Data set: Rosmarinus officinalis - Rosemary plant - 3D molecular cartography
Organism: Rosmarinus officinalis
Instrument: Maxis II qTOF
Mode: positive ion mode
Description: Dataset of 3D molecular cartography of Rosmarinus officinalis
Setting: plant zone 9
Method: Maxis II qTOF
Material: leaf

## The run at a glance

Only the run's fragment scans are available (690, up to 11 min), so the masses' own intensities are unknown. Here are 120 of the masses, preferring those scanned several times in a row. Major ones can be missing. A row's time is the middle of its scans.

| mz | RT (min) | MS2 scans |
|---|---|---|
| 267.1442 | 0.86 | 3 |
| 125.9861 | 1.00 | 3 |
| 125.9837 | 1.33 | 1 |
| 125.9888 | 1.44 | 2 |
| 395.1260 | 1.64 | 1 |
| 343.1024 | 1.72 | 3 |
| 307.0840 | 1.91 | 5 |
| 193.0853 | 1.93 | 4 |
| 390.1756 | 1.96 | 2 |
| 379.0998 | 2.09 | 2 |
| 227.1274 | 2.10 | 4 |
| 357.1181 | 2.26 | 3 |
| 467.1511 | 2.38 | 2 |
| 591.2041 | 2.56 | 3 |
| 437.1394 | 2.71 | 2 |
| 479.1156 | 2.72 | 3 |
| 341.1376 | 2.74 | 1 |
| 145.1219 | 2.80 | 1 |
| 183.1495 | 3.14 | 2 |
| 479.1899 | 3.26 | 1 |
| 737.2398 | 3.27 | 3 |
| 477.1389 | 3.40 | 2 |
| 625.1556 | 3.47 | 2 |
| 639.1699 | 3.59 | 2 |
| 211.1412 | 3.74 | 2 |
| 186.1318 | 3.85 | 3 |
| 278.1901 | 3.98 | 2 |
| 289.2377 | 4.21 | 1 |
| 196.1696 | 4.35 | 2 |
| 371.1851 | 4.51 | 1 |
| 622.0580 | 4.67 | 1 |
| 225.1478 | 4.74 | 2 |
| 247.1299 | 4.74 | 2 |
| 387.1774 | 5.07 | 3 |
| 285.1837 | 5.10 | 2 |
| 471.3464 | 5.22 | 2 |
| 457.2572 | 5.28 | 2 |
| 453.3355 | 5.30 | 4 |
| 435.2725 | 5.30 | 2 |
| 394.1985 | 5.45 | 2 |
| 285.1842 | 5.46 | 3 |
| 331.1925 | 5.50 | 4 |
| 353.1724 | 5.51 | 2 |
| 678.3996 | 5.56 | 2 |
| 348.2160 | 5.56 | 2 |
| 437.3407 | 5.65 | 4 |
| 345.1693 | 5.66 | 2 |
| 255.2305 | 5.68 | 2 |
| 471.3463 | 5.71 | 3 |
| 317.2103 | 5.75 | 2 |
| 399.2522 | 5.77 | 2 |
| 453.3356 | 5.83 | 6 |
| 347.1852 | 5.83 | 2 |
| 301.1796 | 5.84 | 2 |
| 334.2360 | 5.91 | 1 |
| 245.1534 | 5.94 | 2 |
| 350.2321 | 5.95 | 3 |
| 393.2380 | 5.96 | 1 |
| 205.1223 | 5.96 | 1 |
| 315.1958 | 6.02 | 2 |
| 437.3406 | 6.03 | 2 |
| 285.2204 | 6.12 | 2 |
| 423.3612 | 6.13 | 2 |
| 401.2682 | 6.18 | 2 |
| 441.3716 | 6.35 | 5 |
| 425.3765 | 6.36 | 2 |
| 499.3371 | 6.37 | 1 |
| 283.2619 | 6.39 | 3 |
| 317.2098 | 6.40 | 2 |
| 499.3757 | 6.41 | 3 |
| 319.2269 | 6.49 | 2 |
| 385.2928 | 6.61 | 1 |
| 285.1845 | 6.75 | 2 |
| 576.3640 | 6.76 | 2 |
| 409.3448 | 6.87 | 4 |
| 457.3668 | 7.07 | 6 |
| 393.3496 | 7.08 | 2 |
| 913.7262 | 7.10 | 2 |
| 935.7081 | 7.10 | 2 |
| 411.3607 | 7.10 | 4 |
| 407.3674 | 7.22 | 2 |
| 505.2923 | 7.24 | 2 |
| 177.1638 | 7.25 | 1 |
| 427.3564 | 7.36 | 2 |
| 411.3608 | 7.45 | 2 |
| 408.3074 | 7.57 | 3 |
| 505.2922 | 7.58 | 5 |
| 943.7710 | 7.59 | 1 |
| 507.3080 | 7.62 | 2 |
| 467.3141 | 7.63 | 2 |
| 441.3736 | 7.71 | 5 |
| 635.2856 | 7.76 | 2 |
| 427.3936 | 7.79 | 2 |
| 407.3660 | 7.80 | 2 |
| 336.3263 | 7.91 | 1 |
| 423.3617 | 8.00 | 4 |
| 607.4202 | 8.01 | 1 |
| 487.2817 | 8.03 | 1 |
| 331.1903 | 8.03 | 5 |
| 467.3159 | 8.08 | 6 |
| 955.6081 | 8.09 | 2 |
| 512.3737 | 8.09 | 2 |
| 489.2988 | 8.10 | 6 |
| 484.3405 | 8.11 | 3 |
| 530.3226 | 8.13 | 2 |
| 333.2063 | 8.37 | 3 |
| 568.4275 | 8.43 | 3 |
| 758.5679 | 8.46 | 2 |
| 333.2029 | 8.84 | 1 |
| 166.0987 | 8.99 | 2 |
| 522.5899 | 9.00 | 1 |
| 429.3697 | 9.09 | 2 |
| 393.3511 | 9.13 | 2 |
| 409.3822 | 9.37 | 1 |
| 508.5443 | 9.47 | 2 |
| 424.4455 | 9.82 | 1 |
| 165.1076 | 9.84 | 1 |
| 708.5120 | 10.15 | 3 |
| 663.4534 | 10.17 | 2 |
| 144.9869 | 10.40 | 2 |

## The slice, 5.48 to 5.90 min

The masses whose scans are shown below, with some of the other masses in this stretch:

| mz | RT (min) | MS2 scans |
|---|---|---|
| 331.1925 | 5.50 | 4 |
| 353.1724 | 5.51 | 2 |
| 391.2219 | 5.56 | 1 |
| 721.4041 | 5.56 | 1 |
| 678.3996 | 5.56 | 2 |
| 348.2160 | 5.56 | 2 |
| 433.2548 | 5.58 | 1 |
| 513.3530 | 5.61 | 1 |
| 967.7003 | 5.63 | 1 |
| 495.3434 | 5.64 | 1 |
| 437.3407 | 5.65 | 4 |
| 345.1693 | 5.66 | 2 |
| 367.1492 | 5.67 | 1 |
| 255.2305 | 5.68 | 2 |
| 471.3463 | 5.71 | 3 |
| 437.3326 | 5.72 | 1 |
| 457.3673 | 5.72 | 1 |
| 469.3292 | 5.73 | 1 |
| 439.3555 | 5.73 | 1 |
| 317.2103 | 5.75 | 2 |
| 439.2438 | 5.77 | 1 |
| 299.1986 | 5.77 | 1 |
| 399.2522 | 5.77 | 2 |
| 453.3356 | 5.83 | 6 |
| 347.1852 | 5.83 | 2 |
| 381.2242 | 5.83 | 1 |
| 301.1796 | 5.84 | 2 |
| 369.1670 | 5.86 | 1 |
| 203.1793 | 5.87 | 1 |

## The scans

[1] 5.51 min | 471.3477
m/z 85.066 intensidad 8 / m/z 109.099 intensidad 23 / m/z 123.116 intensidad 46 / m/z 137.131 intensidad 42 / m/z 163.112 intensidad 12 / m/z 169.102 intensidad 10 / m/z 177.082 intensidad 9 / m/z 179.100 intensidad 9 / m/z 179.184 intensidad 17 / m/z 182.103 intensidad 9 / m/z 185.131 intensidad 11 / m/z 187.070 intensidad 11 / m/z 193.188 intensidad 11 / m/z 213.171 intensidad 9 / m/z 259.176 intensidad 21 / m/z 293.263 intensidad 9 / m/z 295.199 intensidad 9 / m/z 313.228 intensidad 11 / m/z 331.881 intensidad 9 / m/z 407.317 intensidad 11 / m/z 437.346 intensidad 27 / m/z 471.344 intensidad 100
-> Ion formula C30H47O4+; adduct and structure open.

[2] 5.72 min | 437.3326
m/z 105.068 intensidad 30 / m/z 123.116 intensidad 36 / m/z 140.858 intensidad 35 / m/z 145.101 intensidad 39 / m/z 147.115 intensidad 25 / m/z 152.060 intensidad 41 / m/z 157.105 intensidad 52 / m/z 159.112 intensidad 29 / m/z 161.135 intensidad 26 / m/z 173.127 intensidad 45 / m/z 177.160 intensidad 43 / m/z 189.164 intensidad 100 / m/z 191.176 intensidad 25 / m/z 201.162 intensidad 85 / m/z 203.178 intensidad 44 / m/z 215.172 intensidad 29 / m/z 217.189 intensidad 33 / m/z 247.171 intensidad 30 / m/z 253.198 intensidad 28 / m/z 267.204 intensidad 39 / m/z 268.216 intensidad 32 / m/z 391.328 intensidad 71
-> Neutral losses: CH2O2 to 391.328. Low-mass fragments fit 145.101 C11H13+, 123.116 C9H15+.

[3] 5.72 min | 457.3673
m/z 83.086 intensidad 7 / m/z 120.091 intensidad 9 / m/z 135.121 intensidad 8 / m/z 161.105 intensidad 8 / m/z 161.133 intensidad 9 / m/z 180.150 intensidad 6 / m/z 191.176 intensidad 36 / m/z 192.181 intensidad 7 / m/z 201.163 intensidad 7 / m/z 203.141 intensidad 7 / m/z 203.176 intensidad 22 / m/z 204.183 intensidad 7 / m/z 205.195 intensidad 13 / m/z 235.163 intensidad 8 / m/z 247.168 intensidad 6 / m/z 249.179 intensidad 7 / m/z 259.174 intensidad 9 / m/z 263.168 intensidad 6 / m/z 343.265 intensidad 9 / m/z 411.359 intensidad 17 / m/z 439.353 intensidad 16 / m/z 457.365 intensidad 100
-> Ion formula C30H49O3+; adduct and structure open.

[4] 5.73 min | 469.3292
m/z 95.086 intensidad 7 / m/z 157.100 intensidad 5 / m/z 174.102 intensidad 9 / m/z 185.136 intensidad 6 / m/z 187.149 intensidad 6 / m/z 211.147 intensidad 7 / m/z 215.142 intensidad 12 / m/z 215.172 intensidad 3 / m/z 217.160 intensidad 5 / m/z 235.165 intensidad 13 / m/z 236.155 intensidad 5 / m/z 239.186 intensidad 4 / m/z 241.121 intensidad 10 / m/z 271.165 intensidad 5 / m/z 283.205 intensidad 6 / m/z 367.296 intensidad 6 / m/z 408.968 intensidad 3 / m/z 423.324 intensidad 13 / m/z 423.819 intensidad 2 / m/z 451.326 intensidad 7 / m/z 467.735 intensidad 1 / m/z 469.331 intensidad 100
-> Best ion formula, uncertain: C30H45O4+. A better scan would help confirm this. Confidence 0.72.
Annotated peaks: 95.086 C7H11+ | 157.100 C12H13+ | 187.149 C14H19+ | 211.147 C16H19+ | 215.142 C15H19O+ | 236.155 C18H20+• | 241.121 C16H17O2+ | 283.205 C20H27O+ | 423.324 C29H43O2+ (CH2O2 lost) | 469.331 precursor

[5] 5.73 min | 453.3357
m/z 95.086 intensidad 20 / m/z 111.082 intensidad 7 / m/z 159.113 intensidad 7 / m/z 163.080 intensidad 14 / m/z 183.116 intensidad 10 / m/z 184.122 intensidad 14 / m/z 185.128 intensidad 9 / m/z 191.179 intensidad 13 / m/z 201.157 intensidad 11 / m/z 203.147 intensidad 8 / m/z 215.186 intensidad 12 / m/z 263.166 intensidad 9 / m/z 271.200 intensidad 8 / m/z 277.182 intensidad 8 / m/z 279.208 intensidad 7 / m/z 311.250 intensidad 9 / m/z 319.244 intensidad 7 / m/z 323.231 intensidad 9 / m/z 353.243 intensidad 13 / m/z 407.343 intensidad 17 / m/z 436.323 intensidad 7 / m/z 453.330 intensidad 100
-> Low-mass fragments fit 159.113 C7H15N2O2+, 95.086 C7H11+.

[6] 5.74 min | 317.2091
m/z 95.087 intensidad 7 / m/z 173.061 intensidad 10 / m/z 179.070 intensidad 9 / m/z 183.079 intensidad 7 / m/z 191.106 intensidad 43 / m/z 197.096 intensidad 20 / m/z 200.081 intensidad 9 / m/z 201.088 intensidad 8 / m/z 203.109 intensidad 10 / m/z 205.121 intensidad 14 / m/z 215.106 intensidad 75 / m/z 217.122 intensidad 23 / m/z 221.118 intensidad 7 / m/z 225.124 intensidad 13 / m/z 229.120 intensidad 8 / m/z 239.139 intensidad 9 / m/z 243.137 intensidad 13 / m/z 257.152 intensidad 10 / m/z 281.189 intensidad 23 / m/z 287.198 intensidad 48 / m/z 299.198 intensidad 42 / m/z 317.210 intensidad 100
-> Ion formula C20H29O3+; adduct and structure open. Confidence 1.00. Likely class: Prenol lipids.
Annotated peaks: 179.070 C10H11O3+ | 191.106 C12H15O2+ | 205.121 C13H17O2+ | 215.106 C14H15O2+ | 217.122 C14H17O2+ | 243.137 C16H19O2+ (C4H10O lost) | 281.189 C20H25O+ (2 H2O lost) | 287.198 C19H27O2+ (CH2O lost) | 317.210 precursor

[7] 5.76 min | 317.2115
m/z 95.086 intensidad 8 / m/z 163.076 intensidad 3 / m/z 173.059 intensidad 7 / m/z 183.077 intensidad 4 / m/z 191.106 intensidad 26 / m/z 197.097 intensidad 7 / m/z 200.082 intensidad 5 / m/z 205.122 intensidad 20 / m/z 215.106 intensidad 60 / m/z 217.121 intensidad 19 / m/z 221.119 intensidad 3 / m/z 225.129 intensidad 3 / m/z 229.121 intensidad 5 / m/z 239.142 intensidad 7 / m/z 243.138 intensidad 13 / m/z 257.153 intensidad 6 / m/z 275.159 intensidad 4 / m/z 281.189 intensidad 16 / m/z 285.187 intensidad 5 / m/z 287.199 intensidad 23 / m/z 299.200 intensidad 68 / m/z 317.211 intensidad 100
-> Ion formula C20H29O3+; adduct and structure open. Confidence 1.00. Likely class: Prenol lipids.
Annotated peaks: 95.086 C7H11+ | 163.076 C10H11O2+ | 173.059 C11H9O2+ | 191.106 C12H15O2+ | 205.122 C13H17O2+ | 215.106 C14H15O2+ | 217.121 C14H17O2+ | 229.121 C15H17O2+ (C5H12O lost) | 239.142 C17H19O+ | 243.138 C16H19O2+ (C4H10O lost) | 257.153 C17H21O2+ (C3H8O lost) | 281.189 C20H25O+ (2 H2O lost) | 287.199 C19H27O2+ (CH2O lost) | 299.200 C20H27O2+ (H2O lost) | 317.211 precursor

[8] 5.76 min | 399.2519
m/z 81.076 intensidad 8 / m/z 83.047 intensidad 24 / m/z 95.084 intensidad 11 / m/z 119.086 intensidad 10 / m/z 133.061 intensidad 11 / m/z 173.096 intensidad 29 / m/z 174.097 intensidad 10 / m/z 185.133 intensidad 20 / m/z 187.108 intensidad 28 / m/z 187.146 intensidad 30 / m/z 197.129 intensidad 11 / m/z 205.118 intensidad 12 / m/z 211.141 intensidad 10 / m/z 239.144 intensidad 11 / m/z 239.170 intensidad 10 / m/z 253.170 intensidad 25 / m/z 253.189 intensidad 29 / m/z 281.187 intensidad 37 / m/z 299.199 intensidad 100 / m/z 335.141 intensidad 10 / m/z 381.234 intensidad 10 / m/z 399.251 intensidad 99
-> Ion formula C25H35O4+; adduct and structure open.

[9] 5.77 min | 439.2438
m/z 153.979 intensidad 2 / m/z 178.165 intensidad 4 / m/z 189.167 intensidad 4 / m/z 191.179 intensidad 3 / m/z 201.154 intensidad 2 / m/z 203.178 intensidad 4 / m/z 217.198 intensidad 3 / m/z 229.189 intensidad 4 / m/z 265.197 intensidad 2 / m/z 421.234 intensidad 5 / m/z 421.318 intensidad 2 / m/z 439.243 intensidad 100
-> Best ion formula, uncertain: C25H36NaO5+. Another ion of the same compound would help confirm this.

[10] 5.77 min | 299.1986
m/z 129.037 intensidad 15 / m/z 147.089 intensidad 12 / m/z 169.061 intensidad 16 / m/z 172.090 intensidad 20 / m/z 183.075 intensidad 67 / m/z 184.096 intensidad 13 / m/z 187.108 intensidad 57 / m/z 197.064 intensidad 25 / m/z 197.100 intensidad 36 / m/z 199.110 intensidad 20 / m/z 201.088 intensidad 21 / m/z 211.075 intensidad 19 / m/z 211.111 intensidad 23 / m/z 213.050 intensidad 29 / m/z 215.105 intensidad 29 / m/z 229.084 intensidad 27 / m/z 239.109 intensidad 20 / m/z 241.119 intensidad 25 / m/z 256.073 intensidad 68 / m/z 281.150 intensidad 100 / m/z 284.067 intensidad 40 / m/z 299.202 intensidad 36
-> Best ion formula, uncertain: C20H27O2+. A better scan would help confirm this.

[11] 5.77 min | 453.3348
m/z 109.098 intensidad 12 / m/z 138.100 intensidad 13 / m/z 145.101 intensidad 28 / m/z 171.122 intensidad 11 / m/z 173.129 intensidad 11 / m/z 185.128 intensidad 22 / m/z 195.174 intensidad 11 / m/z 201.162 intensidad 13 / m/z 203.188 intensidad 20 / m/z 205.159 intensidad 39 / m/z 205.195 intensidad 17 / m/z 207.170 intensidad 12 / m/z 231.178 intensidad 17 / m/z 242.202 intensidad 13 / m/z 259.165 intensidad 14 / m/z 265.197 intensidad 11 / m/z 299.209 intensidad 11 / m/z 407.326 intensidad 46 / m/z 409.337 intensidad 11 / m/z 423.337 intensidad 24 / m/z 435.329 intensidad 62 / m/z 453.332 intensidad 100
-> Best ion formula, uncertain: C30H45O3+.

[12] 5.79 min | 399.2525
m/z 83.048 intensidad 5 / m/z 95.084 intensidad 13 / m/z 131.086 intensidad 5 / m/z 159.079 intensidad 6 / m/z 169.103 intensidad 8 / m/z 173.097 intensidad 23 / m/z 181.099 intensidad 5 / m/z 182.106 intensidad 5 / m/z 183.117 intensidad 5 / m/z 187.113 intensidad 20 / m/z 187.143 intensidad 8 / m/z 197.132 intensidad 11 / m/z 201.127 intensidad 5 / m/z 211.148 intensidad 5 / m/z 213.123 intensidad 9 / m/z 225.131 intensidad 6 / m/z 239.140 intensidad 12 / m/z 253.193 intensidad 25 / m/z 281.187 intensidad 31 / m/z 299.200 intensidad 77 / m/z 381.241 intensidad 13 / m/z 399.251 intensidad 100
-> [M+H-H2O]+ of C25H36O5; best candidate, uncertain: vibsanin B, CC(C)=CCCC1(C)C=CC(OC(=O)C=C(C)C)C(C)(O)C=CC(=O)C(CO)=CC1. A better scan would help confirm this. Confidence 0.64.
Annotated peaks: 83.048 C5H7O+ | 131.086 C10H11+ | 159.079 C11H11O+ | 173.097 C12H13O+ | 183.117 C14H15+ | 197.132 C15H17+ | 201.127 C14H17O+ | 211.148 C16H19+ | 299.200 C20H27O2+ | 381.241 C25H33O3+ (H2O lost) | 399.251 precursor
Possible structures for C25H36O5 [M+H-H2O]+ (probability): vibsanin B, CC(C)=CCCC1(C)C=CC(OC(=O)C=C(C)C)C(C)(O)C=CC(=O)C(CO)=CC1: 0.64 | other: 0.36

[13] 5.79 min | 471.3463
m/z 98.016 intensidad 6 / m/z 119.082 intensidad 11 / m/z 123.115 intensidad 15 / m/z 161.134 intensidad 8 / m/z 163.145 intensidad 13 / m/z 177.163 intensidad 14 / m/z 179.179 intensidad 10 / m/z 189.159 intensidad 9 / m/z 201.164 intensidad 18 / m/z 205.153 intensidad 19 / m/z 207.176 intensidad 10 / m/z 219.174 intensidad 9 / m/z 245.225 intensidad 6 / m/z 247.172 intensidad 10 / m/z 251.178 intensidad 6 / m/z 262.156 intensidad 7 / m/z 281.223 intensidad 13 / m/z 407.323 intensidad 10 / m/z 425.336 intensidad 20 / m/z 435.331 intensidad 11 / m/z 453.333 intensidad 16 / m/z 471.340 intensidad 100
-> Neutral losses: H2O to 453.333.

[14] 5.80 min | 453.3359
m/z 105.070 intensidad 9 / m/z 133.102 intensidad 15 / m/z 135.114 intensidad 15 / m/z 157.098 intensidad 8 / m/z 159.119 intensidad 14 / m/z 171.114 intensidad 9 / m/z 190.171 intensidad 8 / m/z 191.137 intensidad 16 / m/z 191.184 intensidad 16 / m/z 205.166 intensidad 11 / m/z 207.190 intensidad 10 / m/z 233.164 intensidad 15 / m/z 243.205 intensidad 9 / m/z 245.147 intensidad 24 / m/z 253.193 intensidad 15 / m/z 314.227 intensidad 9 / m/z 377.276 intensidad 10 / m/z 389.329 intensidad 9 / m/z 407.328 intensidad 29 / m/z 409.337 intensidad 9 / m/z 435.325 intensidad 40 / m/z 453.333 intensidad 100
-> Ion formula C30H45O3+; adduct and structure open.

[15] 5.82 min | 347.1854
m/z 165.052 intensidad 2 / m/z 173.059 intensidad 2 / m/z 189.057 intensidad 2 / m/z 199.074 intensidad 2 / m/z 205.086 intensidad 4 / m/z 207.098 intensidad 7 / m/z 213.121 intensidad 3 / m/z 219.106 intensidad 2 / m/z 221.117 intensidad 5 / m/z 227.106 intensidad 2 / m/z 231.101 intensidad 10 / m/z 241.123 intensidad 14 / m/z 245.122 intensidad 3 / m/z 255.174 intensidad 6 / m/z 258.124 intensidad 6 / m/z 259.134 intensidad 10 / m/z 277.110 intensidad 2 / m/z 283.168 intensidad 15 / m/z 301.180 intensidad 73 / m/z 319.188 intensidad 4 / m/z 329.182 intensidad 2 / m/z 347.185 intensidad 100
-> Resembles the [M+H]+ spectrum of carnosol (CC(C)c1cc2c(c(O)c1O)C13CCCC(C)(C)C1CC2OC3=O, m/z 331.1904); the precursor differs by +O. Formula C20H26O5, [M+H]+. Suggests an extra oxygen (hydroxylated or oxidized form). Treat the relationship as a lead only.
Annotated peaks: 173.059 C11H9O2+ | 199.074 C13H11O2+ | 205.086 C12H13O3+ | 221.117 C13H17O3+ | 227.106 C15H15O2+ | 231.101 C14H15O3+ | 241.123 C16H17O2+ | 255.174 C18H23O+ (C2H4O4 lost) | 259.134 C16H19O3+ (C4H8O2 lost) | 283.168 C19H23O2+ (CH2O2 + H2O lost) | 301.180 C19H25O3+ (CH2O2 lost) | 319.188 C19H27O4+ (CO lost) | 347.185 precursor

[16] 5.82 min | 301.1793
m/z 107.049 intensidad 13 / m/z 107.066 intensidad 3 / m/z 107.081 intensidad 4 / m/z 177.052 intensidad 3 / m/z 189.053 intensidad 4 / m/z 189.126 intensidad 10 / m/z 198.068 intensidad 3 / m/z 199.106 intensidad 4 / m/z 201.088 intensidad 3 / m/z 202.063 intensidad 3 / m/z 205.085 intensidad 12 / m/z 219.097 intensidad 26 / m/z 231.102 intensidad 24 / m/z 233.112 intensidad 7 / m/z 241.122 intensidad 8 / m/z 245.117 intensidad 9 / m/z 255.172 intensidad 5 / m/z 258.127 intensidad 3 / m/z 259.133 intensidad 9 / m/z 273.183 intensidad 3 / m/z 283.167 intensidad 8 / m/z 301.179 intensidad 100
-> Ion formula C19H25O3+; adduct and structure open. Confidence 0.96.
Annotated peaks: 107.049 C7H7O+ | 189.053 C11H9O3+ | 198.068 C13H10O2+• | 205.085 C12H13O3+ (C7H12 lost) | 231.102 C14H15O3+ (C5H10 lost) | 241.122 C16H17O2+ (C3H8O lost) | 245.117 C15H17O3+ (C4H8 lost) | 259.133 C16H19O3+ (C3H6 lost) | 273.183 C18H25O2+ (CO lost) | 283.167 C19H23O2+ (H2O lost) | 301.179 precursor

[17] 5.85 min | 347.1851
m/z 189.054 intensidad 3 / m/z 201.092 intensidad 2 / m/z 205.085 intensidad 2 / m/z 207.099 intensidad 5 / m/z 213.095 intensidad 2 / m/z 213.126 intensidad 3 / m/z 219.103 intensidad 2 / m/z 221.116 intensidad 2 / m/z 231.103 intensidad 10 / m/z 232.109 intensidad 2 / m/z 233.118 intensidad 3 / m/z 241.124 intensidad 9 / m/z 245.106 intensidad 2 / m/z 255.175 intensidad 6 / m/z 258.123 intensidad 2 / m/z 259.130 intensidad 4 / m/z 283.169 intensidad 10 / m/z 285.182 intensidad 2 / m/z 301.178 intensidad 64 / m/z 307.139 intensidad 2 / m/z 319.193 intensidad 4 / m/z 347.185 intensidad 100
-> Likely formula C20H26O5 ([M+H]+, ion C20H27O5+). Confidence 0.82.
Annotated peaks: 189.054 C11H9O3+ | 213.126 C15H17O+ | 283.169 C19H23O2+ (CH2O2 + H2O lost) | 301.178 C19H25O3+ (CH2O2 lost) | 347.185 precursor

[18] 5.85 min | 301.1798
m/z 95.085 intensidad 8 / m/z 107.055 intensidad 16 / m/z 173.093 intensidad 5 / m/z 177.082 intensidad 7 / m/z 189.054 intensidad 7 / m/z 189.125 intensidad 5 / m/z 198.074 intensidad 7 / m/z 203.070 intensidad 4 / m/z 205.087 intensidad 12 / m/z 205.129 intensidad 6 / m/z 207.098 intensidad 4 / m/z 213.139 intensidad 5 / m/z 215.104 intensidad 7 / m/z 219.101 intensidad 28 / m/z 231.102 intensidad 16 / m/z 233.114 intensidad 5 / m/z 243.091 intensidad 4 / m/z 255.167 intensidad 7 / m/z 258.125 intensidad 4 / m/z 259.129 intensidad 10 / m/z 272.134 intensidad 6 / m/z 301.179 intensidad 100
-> Ion formula C19H25O3+; adduct and structure open.

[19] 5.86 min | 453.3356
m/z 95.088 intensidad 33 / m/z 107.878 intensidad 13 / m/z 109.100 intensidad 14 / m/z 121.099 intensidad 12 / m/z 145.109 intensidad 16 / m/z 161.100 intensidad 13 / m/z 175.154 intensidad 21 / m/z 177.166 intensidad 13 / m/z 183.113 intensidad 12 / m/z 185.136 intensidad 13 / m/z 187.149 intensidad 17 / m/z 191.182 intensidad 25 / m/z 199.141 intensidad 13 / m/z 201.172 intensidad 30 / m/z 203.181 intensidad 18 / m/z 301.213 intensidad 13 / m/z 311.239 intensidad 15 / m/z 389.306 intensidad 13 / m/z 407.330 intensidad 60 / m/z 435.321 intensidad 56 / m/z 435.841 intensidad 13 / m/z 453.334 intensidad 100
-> Ion formula C30H45O3+; adduct and structure open.

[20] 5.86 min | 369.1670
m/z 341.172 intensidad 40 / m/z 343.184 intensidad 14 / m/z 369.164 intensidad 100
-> Elutes with scan 15, and the two masses fit one molecule, C20H26O5, as [M+H]+ there and [M+Na]+ here. So this ion is probably C20H26NaO5+.
Annotated peaks: 341.172 C19H26NaO4+ (CO lost) | 369.164 precursor

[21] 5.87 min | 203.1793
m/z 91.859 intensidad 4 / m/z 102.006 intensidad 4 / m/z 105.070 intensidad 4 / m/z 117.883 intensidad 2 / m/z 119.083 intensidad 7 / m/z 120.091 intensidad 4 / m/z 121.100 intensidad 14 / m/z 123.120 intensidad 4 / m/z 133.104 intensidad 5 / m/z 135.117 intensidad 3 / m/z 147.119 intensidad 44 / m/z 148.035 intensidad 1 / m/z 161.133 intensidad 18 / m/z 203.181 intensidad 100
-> Neutral losses: C3H6 to 161.133. Low-mass fragments fit 161.133 C12H17+, 135.117 C10H15+, 121.100 C9H13+, 105.070 C8H9+.

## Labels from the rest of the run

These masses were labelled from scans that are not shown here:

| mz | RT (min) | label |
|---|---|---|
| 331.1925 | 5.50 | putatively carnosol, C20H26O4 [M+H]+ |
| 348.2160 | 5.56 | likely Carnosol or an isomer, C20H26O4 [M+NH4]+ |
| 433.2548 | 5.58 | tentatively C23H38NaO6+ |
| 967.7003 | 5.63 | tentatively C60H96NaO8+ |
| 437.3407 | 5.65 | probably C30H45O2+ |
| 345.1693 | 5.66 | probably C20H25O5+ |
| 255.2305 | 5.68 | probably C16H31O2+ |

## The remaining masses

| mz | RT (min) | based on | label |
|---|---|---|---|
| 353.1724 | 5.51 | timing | probably [M+Na]+ of the molecule that gives 348.2160 (likely Carnosol or an isomer) |
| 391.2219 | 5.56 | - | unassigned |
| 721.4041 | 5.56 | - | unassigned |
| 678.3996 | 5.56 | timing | probably [2M+NH4]+ of the molecule that gives 348.2160 (likely Carnosol or an isomer) |
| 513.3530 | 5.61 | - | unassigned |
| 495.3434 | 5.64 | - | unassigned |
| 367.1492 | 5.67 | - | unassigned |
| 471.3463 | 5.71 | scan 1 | probably C30H47O4+ |
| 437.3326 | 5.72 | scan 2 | unassigned |
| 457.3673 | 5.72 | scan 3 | probably C30H49O3+ |
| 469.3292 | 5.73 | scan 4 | tentatively C30H45O4+ |
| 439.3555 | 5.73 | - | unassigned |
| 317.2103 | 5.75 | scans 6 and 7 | C20H29O3+ |
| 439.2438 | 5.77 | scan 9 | tentatively C25H36NaO5+ |
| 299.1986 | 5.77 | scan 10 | tentatively C20H27O2+ |
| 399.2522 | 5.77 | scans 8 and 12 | tentatively vibsanin B, C25H36O5 [M+H-H2O]+ |
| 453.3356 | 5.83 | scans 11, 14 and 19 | tentatively C30H45O3+ |
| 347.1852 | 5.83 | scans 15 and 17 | probably C20H26O5 [M+H]+ |
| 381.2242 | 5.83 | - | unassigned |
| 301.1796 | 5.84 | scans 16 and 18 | C19H25O3+ |
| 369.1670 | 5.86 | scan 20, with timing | probably [M+Na]+ of the molecule that gives 347.1852 (C20H26O5) |
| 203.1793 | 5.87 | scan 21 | unassigned |

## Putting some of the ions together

- At 5.56 min, 3 masses probably come from one molecule, likely Carnosol or an isomer (C20H26O4): 348.2160 [M+NH4]+, 353.1724 [M+Na]+ and 678.3996 [2M+NH4]+.
- At 5.83 min, 2 masses probably come from one molecule, C20H26O5: 347.1852 [M+H]+ and 369.1670 [M+Na]+.